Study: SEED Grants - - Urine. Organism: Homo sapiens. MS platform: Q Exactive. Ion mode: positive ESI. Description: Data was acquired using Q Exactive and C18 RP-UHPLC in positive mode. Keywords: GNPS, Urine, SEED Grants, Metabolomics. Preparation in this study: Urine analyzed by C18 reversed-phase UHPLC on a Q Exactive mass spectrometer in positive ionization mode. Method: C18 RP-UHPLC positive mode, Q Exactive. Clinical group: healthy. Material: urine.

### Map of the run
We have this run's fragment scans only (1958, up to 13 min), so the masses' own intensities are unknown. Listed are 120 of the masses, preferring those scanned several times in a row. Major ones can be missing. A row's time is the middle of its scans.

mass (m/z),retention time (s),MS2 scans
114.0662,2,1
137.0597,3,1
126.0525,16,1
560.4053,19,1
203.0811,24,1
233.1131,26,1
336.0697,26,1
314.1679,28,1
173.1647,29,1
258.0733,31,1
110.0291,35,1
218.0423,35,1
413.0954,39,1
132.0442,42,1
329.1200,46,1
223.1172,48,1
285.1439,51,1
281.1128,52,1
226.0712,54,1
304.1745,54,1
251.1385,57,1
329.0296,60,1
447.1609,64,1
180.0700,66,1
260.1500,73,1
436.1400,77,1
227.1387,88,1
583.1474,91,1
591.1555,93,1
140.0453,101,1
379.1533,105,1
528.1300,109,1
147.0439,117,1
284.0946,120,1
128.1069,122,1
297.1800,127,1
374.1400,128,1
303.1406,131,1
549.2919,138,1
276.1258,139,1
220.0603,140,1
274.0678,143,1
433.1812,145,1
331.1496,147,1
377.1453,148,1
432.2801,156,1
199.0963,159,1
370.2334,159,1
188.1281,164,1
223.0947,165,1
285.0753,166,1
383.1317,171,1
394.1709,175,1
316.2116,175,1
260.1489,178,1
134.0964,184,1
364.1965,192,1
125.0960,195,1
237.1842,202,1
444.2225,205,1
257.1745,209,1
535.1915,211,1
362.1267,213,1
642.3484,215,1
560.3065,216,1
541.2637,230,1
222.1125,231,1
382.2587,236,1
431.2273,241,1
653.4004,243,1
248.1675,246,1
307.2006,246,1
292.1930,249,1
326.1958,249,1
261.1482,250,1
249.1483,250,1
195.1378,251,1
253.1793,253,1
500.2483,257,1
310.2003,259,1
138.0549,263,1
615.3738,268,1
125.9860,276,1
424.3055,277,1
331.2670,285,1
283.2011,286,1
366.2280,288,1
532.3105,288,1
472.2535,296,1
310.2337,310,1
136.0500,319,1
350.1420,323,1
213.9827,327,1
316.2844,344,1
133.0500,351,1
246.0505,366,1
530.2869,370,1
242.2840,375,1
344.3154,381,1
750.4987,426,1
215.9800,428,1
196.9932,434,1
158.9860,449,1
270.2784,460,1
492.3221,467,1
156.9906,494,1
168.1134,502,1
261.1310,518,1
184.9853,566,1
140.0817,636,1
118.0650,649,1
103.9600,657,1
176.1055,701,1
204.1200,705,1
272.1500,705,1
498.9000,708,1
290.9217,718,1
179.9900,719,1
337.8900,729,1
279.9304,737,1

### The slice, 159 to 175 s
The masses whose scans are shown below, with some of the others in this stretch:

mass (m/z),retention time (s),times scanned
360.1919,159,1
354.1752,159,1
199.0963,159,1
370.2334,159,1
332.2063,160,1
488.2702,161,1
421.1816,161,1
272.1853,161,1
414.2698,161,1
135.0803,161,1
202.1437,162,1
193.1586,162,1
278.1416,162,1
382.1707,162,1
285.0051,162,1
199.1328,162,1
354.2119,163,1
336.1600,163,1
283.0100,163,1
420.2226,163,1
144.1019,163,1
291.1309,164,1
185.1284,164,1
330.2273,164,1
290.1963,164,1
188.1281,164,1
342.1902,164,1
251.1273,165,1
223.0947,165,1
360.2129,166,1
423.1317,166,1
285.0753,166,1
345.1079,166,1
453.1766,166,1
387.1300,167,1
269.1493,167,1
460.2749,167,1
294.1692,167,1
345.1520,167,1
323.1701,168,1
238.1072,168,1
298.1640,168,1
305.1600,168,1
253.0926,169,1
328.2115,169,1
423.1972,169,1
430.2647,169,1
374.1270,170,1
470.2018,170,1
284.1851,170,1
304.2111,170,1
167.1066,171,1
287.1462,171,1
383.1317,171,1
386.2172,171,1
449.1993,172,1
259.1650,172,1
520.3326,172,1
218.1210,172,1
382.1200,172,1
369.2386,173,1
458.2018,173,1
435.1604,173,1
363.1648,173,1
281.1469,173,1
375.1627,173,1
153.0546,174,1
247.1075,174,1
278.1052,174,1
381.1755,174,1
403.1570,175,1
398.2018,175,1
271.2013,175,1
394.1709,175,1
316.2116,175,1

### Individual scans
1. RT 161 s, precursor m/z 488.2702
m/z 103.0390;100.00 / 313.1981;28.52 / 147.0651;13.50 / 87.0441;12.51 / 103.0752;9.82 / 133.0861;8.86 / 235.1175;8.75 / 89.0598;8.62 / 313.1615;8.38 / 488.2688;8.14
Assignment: Ion C20H42NO12+, likely [M+NH4]+ of C20H38O12; structure open.
Ranked candidates for C20H38O12 [M+NH4]+: CCOC(=O)COCCOCCOCCOCCOCCOCCOCCOCC(=O)O (in silico) (0.15) | COC(=O)CCOCCOCCOCCOCCOCCOCCOCCOCC(=O)O (0.13) | COC(=O)COCCOCCOCCOCCOCCOCCOCCOCC(=O)OC (0.04) | CC(=O)OCCOCCOCCOCCOCCOCCOCCOCCOCC(=O)O (0.03) | none of these (0.65)
Fragment ions: 87.0441 C4H7O2+ | 89.0598 C4H9O2+ | 103.0390 C4H7O3+ | 103.0752 C5H11O2+ | 133.0861 C6H13O3+ | 147.0651 C6H11O4+ | 235.1175 C10H19O6+ | 488.2688 C20H42NO12+ precursor

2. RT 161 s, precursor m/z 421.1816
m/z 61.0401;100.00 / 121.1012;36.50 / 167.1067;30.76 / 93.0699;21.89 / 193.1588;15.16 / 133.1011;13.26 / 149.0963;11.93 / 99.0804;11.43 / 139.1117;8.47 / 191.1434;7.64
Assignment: Ranked ion formulas (unconfirmed): C17H29N2O10+, score 0.83. Top candidate: [M+H]+ of C17H28N2O10. Under C17H29N2O10+: assigned ions: 193.1588 C13H21O+, 191.1434 C13H19O+, 167.1067 C10H15O2+, 149.0963 C10H13O+, 139.1117 C9H15O+, 133.1011 C10H13+, 121.1012 C9H13+, 99.0804 C6H11O+, 93.0699 C7H9+. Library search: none.

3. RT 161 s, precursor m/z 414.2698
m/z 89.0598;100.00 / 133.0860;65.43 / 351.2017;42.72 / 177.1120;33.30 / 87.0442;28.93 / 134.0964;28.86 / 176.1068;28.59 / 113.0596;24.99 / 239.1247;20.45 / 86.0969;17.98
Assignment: Ion formula probably C18H40NO9+. This ion alone may not settle the call.
Fragment ions: 86.0969 C5H12N+ | 87.0442 C4H7O2+ | 89.0598 C4H9O2+ | 113.0596 C6H9O2+ | 133.0860 C6H13O3+ | 134.0964 C9H12N+ | 176.1068 C11H14NO+ | 177.1120 C8H17O4+ | 351.2017 C16H31O8+

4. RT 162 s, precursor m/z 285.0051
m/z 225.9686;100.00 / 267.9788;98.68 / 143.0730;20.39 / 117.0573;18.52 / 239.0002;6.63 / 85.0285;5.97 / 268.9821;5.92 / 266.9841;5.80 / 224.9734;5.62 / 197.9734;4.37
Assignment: Mass differences fit NH3 to 267.9788. Fragments with one fitting formula: 85.0285 C4H5O2+. Ranked ion formulas (unconfirmed): C5H10N4O6PS+, score 0.09. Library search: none.

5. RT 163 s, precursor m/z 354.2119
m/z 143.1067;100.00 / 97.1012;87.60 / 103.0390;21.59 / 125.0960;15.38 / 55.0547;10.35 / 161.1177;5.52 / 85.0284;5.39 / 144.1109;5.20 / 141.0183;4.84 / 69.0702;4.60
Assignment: Ion formula probably C15H32NO8+.
Fragment ions: 55.0547 C4H7+ | 69.0702 C5H9+ | 85.0284 C4H5O2+ | 97.1012 C7H13+ | 103.0390 C4H7O3+ | 125.0960 C8H13O+ | 141.0183 C6H5O4+ | 143.1067 C8H15O2+ | 161.1177 C8H17O3+

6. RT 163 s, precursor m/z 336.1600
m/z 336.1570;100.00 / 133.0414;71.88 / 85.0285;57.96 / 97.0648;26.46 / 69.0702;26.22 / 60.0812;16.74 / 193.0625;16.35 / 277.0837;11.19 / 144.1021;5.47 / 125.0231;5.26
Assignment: Fragments with one fitting formula: 144.1021 C7H14NO2+, 125.0231 C6H5O3+, 97.0648 C6H9O+, 85.0285 C4H5O2+, 69.0702 C5H9+, 60.0812 C3H10N+. Possible markers: 85.0285 (the acylcarnitine marker). Formula: undetermined. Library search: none.

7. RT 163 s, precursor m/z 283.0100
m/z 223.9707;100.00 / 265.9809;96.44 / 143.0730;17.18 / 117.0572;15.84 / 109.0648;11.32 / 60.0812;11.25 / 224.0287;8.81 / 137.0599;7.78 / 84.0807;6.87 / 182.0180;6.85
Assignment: Ion formula probably C11H12BrN2O2+.
Fragment ions: 84.0807 C5H10N+ | 109.0648 C7H9O+ | 117.0572 C8H7N+• | 137.0599 C8H9O2+ | 143.0730 C10H9N+• | 223.9707 C9H7BrNO+ | 265.9809 C11H9BrNO2+

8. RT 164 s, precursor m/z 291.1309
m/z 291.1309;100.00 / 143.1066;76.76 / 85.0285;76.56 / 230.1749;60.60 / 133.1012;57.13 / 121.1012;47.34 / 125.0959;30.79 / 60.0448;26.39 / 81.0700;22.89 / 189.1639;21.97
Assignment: Ion C13H20N2NaO4+, likely [M+Na]+ of C13H20N2O4; structure open. Likely class: Carboxylic acids and derivatives. This scan alone may not settle the call.
Fragment ions: 60.0448 C2H6NO+ | 81.0700 C6H9+ | 85.0285 C4H5O2+ | 121.1012 C9H13+ | 125.0959 C8H13O+ | 133.1012 C10H13+ | 143.1066 C8H15O2+ | 291.1309 C13H20N2NaO4+ precursor

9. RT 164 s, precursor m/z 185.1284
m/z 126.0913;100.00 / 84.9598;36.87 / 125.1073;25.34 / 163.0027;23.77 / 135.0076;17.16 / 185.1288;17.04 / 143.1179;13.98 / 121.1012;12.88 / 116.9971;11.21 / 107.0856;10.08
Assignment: Ion C9H17N2O2+, likely [M+H]+ of C9H16N2O2; structure open.
Ranked candidates for C9H16N2O2 [M+H]+: N-[3-(2-oxopyrrolidin-1-yl)propyl]acetamide, CC(=O)NCCCN1CCCC1=O (0.46) | none of these (0.54)
Fragment ions: 107.0856 C8H11+ | 125.1073 C7H13N2+ | 126.0913 C7H12NO+ | 143.1179 C7H15N2O+ | 185.1288 C9H17N2O2+ precursor

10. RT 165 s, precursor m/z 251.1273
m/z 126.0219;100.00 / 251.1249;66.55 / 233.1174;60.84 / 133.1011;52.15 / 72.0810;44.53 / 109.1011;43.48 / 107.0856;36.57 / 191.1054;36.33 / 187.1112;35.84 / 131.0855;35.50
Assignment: Mass differences fit H2O to 233.1174, C2H4O2 to 191.1054, CH2O2 + H2O to 187.1112. Fragments with one fitting formula: 133.1011 C10H13+, 131.0855 C10H11+, 109.1011 C8H13+, 107.0856 C8H11+, 72.0810 C4H10N+. Formula: undetermined. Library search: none.

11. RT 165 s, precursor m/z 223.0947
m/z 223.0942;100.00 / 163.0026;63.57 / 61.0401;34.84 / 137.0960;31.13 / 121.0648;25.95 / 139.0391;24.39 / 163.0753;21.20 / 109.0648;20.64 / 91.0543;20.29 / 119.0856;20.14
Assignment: Ion formula probably C10H16NaO4+. This ion alone may not settle the call.
Fragment ions: 91.0543 C7H7+ | 109.0648 C7H9O+ | 119.0856 C9H11+ | 121.0648 C8H9O+ | 137.0960 C9H13O+ | 139.0391 C7H7O3+ | 163.0753 C10H11O2+ | 223.0942 C10H16NaO4+ precursor

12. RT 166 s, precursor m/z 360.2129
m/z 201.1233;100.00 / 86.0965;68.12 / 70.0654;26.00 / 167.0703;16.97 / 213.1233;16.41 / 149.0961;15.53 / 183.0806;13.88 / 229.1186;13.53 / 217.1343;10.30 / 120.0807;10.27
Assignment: [M+H]+ of C16H29N3O6; a weak lead is Asp-Ile-Ile, CCC(C)C(NC(=O)C(NC(=O)C(N)CC(=O)O)C(C)CC)C(=O)O or something close to it.
Fragment ions: 70.0654 C4H8N+ | 86.0965 C5H12N+ | 120.0807 C8H10N+ | 149.0961 C10H13O+ | 167.0703 C9H11O3+ | 183.0806 C13H11O+ | 201.1233 C9H17N2O3+ | 213.1233 C10H17N2O3+ | 217.1343 C13H17N2O+ | 229.1186 C10H17N2O4+

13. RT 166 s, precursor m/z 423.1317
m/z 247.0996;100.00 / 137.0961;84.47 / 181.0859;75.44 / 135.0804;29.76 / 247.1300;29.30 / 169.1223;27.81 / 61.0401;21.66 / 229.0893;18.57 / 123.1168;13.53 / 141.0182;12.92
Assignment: Mass differences fit C6H8O6 to 247.0996. Fragments with one fitting formula: 169.1223 C10H17O2+, 137.0961 C9H13O+, 135.0804 C9H11O+, 123.1168 C9H15+. Formula: undetermined. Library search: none.

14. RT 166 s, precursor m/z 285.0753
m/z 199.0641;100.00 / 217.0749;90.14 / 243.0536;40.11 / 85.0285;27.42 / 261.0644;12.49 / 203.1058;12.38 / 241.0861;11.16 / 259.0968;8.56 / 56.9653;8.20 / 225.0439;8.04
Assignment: Likely metal adduct ion.

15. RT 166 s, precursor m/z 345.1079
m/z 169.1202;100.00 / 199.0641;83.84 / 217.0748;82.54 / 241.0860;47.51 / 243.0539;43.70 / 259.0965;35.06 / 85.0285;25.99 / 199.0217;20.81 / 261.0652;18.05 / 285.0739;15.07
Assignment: Fragments with one fitting formula: 85.0285 C4H5O2+. Formula: undetermined. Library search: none.

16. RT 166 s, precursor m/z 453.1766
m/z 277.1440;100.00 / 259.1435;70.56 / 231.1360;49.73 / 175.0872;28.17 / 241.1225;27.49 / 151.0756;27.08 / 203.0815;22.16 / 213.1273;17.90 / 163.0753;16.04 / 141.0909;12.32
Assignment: Ion formula probably C22H29O10+. This scan alone may not settle the call.
Fragment ions: 141.0909 C8H13O2+ | 151.0756 C9H11O2+ | 163.0753 C10H11O2+ | 213.1273 C15H17O+ | 241.1225 C16H17O2+ | 277.1440 C16H21O4+

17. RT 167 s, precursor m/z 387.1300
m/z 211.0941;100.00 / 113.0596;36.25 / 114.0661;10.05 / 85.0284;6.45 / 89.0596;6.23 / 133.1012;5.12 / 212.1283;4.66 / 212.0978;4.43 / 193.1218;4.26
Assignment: Fragments with one fitting formula: 133.1012 C10H13+, 114.0661 C4H8N3O+, 113.0596 C6H9O2+, 89.0596 C4H9O2+, 85.0284 C4H5O2+. Ranked ion formulas (unconfirmed): C18H19N4O6+, score 0.33. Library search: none.

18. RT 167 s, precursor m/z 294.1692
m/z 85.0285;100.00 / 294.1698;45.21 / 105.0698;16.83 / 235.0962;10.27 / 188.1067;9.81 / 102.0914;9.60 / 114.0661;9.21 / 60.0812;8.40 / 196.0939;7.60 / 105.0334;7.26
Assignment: Ion formula probably C16H24NO4+.
Fragment ions: 60.0812 C3H10N+ | 85.0285 C4H5O2+ | 102.0914 C5H12NO+ | 105.0334 C7H5O+ | 105.0698 C8H9+ | 188.1067 C12H14NO+ | 235.0962 C13H15O4+ | 294.1698 C16H24NO4+ precursor

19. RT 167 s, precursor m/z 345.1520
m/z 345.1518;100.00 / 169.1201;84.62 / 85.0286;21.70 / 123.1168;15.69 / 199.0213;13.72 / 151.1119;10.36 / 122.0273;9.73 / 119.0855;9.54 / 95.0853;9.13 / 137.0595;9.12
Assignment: Ion formula probably C14H26NaO8+.
Fragment ions: 85.0286 C4H5O2+ | 95.0853 C7H11+ | 119.0855 C9H11+ | 123.1168 C9H15+ | 137.0595 C8H9O2+ | 151.1119 C10H15O+ | 169.1201 C8H18NaO2+ | 199.0213 C6H8NaO6+ | 345.1518 C14H26NaO8+ precursor

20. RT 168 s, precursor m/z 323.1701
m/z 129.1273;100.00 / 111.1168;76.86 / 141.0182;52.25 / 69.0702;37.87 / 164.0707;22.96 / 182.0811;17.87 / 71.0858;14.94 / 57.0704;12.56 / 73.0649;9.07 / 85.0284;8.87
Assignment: Ion C14H27O8+, likely [M+H]+ of C14H26O8; structure open.
Fragment ions: 57.0704 C4H9+ | 69.0702 C5H9+ | 71.0858 C5H11+ | 73.0649 C4H9O+ | 85.0284 C4H5O2+ | 111.1168 C8H15+ | 129.1273 C8H17O+ | 141.0182 C6H5O4+

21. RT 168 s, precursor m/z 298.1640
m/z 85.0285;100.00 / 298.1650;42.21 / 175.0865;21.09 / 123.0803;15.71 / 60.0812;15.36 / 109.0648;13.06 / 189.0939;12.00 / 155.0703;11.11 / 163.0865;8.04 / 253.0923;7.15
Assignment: Ion formula probably C15H24NO5+. This ion alone may not settle the call.
Fragment ions: 60.0812 C3H10N+ | 85.0285 C4H5O2+ | 109.0648 C7H9O+ | 123.0803 C8H11O+ | 155.0703 C8H11O3+ | 298.1650 C15H24NO5+ precursor

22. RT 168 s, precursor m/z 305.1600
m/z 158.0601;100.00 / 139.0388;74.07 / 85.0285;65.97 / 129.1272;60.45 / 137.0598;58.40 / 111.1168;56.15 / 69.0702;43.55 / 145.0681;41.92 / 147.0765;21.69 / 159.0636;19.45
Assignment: Mass differences fit C6H8O6 to 129.1272. Fragments with one fitting formula: 147.0765 C5H11N2O3+, 129.1272 C8H17O+, 111.1168 C8H15+, 85.0285 C4H5O2+, 69.0702 C5H9+. Ranked ion formulas (unconfirmed): C15H21N4O3+, score 0.46. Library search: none.

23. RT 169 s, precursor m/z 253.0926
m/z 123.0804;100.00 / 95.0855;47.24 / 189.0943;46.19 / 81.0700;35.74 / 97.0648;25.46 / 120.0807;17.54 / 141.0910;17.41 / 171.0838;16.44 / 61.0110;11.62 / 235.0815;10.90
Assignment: Mass differences fit H2O to 235.0815. Ranked ion formulas (unconfirmed): C10H21O3S2+, score 0.18. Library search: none.

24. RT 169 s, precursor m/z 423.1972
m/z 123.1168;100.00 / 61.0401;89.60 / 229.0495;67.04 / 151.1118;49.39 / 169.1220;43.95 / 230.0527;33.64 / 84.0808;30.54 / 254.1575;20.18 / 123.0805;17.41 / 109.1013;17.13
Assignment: Fragments with one fitting formula: 151.1118 C10H15O+, 123.1168 C9H15+, 123.0805 C8H11O+, 109.1013 C8H13+, 84.0808 C5H10N+. Possible markers: 84.0808 (lysine or pipecolate immonium). Formula: undetermined. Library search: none.

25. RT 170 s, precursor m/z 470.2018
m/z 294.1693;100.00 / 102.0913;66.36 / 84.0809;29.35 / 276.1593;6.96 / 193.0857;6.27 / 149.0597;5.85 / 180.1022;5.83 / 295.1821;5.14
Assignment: Ion formula probably C22H32NO10+.
Fragment ions: 84.0809 C5H10N+ | 102.0913 C5H12NO+ | 149.0597 C9H9O2+ | 180.1022 C10H14NO2+ | 193.0857 C11H13O3+ | 276.1593 C16H22NO3+ | 294.1693 C16H24NO4+

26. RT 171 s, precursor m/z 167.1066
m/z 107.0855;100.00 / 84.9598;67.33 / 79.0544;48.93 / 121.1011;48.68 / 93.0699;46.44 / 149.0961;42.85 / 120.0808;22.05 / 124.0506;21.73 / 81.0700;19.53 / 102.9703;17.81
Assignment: Mass differences fit H2O to 149.0961, CH2O2 to 121.1011, C2H4O2 to 107.0855. Fragments with one fitting formula: 149.0961 C10H13O+, 124.0506 C5H6N3O+, 121.1011 C9H13+, 120.0808 C8H10N+, 107.0855 C8H11+, 93.0699 C7H9+, 81.0700 C6H9+, 79.0544 C6H7+. Possible markers: 120.0808 (phenylalanine immonium). Formula: undetermined. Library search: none.

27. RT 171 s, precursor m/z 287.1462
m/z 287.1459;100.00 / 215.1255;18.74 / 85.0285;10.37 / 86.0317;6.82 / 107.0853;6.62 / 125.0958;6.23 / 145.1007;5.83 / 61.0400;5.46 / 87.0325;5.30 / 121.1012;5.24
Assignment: Ion C12H24NaO6+, likely [M+Na]+ of C12H24O6; structure open. This scan alone may not settle the call.
Ranked candidates for C12H24O6 [M+Na]+: 3-[2-[2-(2-propoxyethoxy)ethoxy]ethoxy]propanoic acid, CCCOCCOCCOCCOCCC(=O)O (0.09) | 2-hexoxy-6-(hydroxymethyl)oxane-3,4,5-triol, CCCCCCOC1OC(CO)C(O)C(O)C1O (0.03) | none of these (0.88)
Fragment ions: 85.0285 C4H5O2+ | 107.0853 C8H11+ | 121.1012 C9H13+ | 125.0958 C8H13O+ | 145.1007 C11H13+ | 215.1255 C9H20NaO4+ | 287.1459 C12H24NaO6+ precursor

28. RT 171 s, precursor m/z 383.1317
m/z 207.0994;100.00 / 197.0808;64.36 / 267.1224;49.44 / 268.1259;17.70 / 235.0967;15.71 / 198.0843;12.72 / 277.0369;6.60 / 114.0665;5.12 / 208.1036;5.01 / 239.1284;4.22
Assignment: Ion formula probably C16H24NaO9+. This scan alone may not settle the call.
Fragment ions: 197.0808 C10H13O4+ | 207.0994 C10H16NaO3+ | 235.0967 C13H15O4+ | 239.1284 C13H19O4+ | 267.1224 C14H19O5+

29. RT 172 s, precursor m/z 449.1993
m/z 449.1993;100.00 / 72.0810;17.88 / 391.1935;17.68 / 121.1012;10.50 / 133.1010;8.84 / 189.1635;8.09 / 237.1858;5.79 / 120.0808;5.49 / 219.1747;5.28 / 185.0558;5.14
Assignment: Fragments with one fitting formula: 133.1010 C10H13+, 121.1012 C9H13+, 120.0808 C8H10N+, 72.0810 C4H10N+. Possible markers: 120.0808 (phenylalanine immonium). Formula: undetermined. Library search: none.

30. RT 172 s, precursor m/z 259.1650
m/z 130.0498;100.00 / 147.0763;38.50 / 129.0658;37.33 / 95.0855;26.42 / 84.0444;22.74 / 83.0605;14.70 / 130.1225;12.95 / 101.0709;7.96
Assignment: [M+H]+ of C12H22N2O4; a weak lead is 4-methylhexanoylglutamine, CCC(C)CCC(=O)NC(CCC(N)=O)C(=O)O or something close to it. Likely class: Carboxylic acids and derivatives.
Fragment ions: 83.0605 C4H7N2+ | 84.0444 C4H6NO+ | 95.0855 C7H11+ | 101.0709 C4H9N2O+ | 129.0658 C5H9N2O2+ | 130.0498 C5H8NO3+ | 130.1225 C7H16NO+ | 147.0763 C5H11N2O3+

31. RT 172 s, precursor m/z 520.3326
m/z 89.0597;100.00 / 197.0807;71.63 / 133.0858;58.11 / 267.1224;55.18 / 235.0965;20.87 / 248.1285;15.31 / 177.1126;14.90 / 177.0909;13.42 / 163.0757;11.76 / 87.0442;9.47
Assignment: Tentatively undecaethylene glycol, OCCOCCOCCOCCOCCOCCOCCOCCOCCOCCOCCO (C22H46O12, [M+NH4]+). Likely class: Organooxygen compounds.
Ranked candidates for C22H46O12 [M+NH4]+: undecaethylene glycol, OCCOCCOCCOCCOCCOCCOCCOCCOCCOCCOCCO (0.61) | none of these (0.39)
Fragment ions: 87.0442 C4H7O2+ | 89.0597 C4H9O2+ | 133.0858 C6H13O3+ | 163.0757 C10H11O2+ | 177.0909 C11H13O2+ | 177.1126 C8H17O4+ | 197.0807 C10H13O4+ | 235.0965 C13H15O4+ | 248.1285 C14H18NO3+ | 267.1224 C14H19O5+

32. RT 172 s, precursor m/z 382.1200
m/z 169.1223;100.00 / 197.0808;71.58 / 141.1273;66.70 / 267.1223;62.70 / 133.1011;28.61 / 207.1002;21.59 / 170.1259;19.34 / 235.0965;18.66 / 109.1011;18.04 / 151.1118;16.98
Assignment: Fragments with one fitting formula: 169.1223 C10H17O2+, 151.1118 C10H15O+, 141.1273 C9H17O+, 133.1011 C10H13+, 109.1011 C8H13+. Formula: undetermined. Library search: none.

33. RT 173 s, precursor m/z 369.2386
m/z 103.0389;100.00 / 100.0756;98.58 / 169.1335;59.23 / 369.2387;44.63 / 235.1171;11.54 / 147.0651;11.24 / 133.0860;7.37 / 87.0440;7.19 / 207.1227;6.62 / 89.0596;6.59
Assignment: Ion formula probably C19H33N2O5+. This scan alone may not settle the call.
Fragment ions: 87.0440 C4H7O2+ | 100.0756 C5H10NO+ | 103.0389 C4H7O3+ | 147.0651 C6H11O4+ | 169.1335 C9H17N2O+ | 207.1227 C9H19O5+ | 369.2387 C19H33N2O5+ precursor

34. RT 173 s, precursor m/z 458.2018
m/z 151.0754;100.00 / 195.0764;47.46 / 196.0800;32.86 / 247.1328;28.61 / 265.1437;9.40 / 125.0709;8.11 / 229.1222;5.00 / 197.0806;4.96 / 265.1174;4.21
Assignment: Ion C21H32NO10+, likely [M+NH4]+ of C21H28O10; structure open.
Ranked candidates for C21H28O10 [M+NH4]+: gamma-CEHC glucuronide, Cc1c(OC2OC(C(=O)O)C(O)C(O)C2O)cc2c(c1C)OC(C)(CCC(=O)O)CC2 (0.13) | none of these (0.87)
Fragment ions: 151.0754 C9H11O2+ | 229.1222 C15H17O2+ | 247.1328 C15H19O3+ | 265.1437 C15H21O4+

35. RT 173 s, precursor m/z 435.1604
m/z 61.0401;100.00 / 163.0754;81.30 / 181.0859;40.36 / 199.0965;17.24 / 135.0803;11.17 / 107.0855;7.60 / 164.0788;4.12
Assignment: Ranked ion formulas (unconfirmed): C17H27N2O11+, score 0.75. Top candidate: [M+H]+ of C17H26N2O11. Under C17H27N2O11+: fragment formulas: 199.0965 C10H15O4+, 181.0859 C10H13O3+, 163.0754 C10H11O2+, 135.0803 C9H11O+, 107.0855 C8H11+. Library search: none.

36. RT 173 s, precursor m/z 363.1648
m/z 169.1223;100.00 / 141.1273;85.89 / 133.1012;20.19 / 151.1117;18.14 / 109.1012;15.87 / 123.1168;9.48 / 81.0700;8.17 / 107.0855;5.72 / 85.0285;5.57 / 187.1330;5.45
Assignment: Ion C16H27O9+, likely [M+H]+ of C16H26O9; structure open.
Fragment ions: 81.0700 C6H9+ | 85.0285 C4H5O2+ | 107.0855 C8H11+ | 109.1012 C8H13+ | 123.1168 C9H15+ | 133.1012 C10H13+ | 141.1273 C9H17O+ | 151.1117 C10H15O+ | 169.1223 C10H17O2+ | 187.1330 C10H19O3+

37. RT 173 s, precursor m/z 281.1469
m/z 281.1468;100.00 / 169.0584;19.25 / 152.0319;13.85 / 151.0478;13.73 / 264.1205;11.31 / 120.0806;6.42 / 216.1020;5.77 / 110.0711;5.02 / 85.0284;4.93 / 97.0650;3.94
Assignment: Elutes with scan 30, and the two masses fit one molecule, C12H22N2O4, as [M+H]+ there and [M+Na]+ here. [M+Na]+ of C12H22N2O4; probably Gln-C7:0, CCCCCCC(=O)NC(CCC(N)=O)C(=O)O or a near isomer. Likely class: Carboxylic acids and derivatives.
Fragment ions: 85.0284 C4H5O2+ | 97.0650 C6H9O+ | 120.0806 C8H10N+ | 151.0478 C5H8N2NaO2+ | 152.0319 C5H7NNaO3+ | 169.0584 C5H10N2NaO3+ | 264.1205 C12H19NNaO4+ | 281.1468 C12H22N2NaO4+ precursor

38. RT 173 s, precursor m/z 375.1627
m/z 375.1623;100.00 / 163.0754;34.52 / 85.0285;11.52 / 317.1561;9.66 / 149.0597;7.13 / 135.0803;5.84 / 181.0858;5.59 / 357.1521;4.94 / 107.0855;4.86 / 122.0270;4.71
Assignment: Ion C15H28NaO9+, likely [M+Na]+ of C15H28O9; structure open. This ion alone may not settle the call.
Fragment ions: 85.0285 C4H5O2+ | 107.0855 C8H11+ | 135.0803 C9H11O+ | 149.0597 C9H9O2+ | 163.0754 C10H11O2+ | 181.0858 C10H13O3+ | 317.1561 C13H26NaO7+ | 357.1521 C15H26NaO8+ | 375.1623 C15H28NaO9+ precursor

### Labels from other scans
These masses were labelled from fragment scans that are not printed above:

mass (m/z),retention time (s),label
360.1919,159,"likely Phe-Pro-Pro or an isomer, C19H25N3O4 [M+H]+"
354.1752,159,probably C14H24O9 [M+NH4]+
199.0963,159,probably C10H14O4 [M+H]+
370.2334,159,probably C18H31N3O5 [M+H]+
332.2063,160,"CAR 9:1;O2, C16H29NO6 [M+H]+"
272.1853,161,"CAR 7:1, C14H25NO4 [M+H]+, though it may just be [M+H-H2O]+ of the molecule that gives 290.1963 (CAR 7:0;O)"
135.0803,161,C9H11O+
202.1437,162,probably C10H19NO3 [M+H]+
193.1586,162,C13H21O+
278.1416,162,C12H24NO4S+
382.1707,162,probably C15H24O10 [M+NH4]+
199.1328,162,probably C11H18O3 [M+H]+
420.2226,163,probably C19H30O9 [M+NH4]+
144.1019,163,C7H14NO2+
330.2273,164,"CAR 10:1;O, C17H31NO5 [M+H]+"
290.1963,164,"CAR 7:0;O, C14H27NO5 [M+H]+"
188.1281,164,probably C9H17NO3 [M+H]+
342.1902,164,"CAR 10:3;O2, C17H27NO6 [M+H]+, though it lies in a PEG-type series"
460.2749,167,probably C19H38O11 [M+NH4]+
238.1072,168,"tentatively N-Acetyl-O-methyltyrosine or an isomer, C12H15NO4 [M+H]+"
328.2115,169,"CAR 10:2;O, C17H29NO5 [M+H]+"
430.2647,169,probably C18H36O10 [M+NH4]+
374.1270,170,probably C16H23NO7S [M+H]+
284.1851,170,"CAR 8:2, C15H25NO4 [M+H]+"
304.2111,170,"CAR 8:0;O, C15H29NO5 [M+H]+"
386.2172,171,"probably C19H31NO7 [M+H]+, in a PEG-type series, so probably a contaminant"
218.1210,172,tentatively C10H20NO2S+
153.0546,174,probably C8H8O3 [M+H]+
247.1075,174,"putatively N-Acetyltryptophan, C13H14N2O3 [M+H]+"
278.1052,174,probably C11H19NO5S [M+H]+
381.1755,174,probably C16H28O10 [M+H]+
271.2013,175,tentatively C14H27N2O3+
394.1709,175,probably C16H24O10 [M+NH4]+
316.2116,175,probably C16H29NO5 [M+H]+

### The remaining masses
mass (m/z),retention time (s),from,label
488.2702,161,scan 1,probably C20H38O12 [M+NH4]+
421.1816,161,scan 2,not assigned
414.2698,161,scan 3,tentatively C18H40NO9+
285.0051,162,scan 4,not assigned
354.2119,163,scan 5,tentatively C15H32NO8+
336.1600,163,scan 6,not assigned
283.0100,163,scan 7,tentatively C11H12BrN2O2+
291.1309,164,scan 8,probably C13H20N2O4 [M+Na]+
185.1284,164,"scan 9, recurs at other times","probably C9H16N2O2 [M+H]+ (perhaps background, or a peak's tail)"
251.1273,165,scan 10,not assigned
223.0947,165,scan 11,tentatively C10H16NaO4+
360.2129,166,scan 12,"tentatively Asp-Ile-Ile or an isomer, C16H29N3O6 [M+H]+"
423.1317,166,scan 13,not assigned
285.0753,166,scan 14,probably a metal adduct ion
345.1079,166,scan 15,not assigned
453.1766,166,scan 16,tentatively C22H29O10+
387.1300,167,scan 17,not assigned
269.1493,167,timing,probably [M+H]+ of the molecule that gives 291.1309 (C13H20N2O4)
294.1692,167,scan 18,tentatively C16H24NO4+
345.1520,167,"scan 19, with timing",probably [M+Na]+ of the molecule that gives 323.1701 (C14H26O8)
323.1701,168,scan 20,probably C14H26O8 [M+H]+
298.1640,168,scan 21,"tentatively C15H24NO5+, in a PEG-type series, so probably a contaminant"
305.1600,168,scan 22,not assigned
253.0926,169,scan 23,not assigned
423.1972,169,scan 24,not assigned
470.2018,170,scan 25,tentatively C22H32NO10+
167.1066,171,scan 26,not assigned
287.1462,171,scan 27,probably C12H24O6 [M+Na]+
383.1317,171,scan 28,tentatively C16H24NaO9+
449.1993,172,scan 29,not assigned
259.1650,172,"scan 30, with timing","tentatively 4-methylhexanoylglutamine or an isomer, C12H22N2O4 [M+H]+, though it may just be [M+H]+ of the molecule that gives 281.1469 (likely Gln-C7:0 or an isomer)"
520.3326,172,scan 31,"tentatively undecaethylene glycol, C22H46O12 [M+NH4]+, usually a lab contaminant"
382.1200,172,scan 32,not assigned
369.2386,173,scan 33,tentatively C19H33N2O5+
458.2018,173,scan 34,probably C21H28O10 [M+NH4]+
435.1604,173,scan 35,not assigned
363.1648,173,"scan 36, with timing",probably [M+H-H2O]+ of the molecule that gives 381.1755 (C16H28O10)
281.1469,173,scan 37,"likely Gln-C7:0 or an isomer, C12H22N2O4 [M+Na]+"
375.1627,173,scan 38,probably C15H28O9 [M+Na]+
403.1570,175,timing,probably [M+Na]+ of the molecule that gives 381.1755 (C16H28O10)
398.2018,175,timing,probably [M+NH4]+ of the molecule that gives 381.1755 (C16H28O10)

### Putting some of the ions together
- At 164 s, 2 masses probably come from one molecule, C13H20N2O4: 291.1309 [M+Na]+ and 269.1493 [M+H]+.
- At 168 s, 2 masses probably come from one molecule, C14H26O8: 323.1701 [M+H]+ and 345.1520 [M+Na]+.
- At 174 s, 4 masses probably come from one molecule, C16H28O10: 381.1755 [M+H]+, 403.1570 [M+Na]+, 398.2018 [M+NH4]+ and 363.1648 [M+H-H2O]+.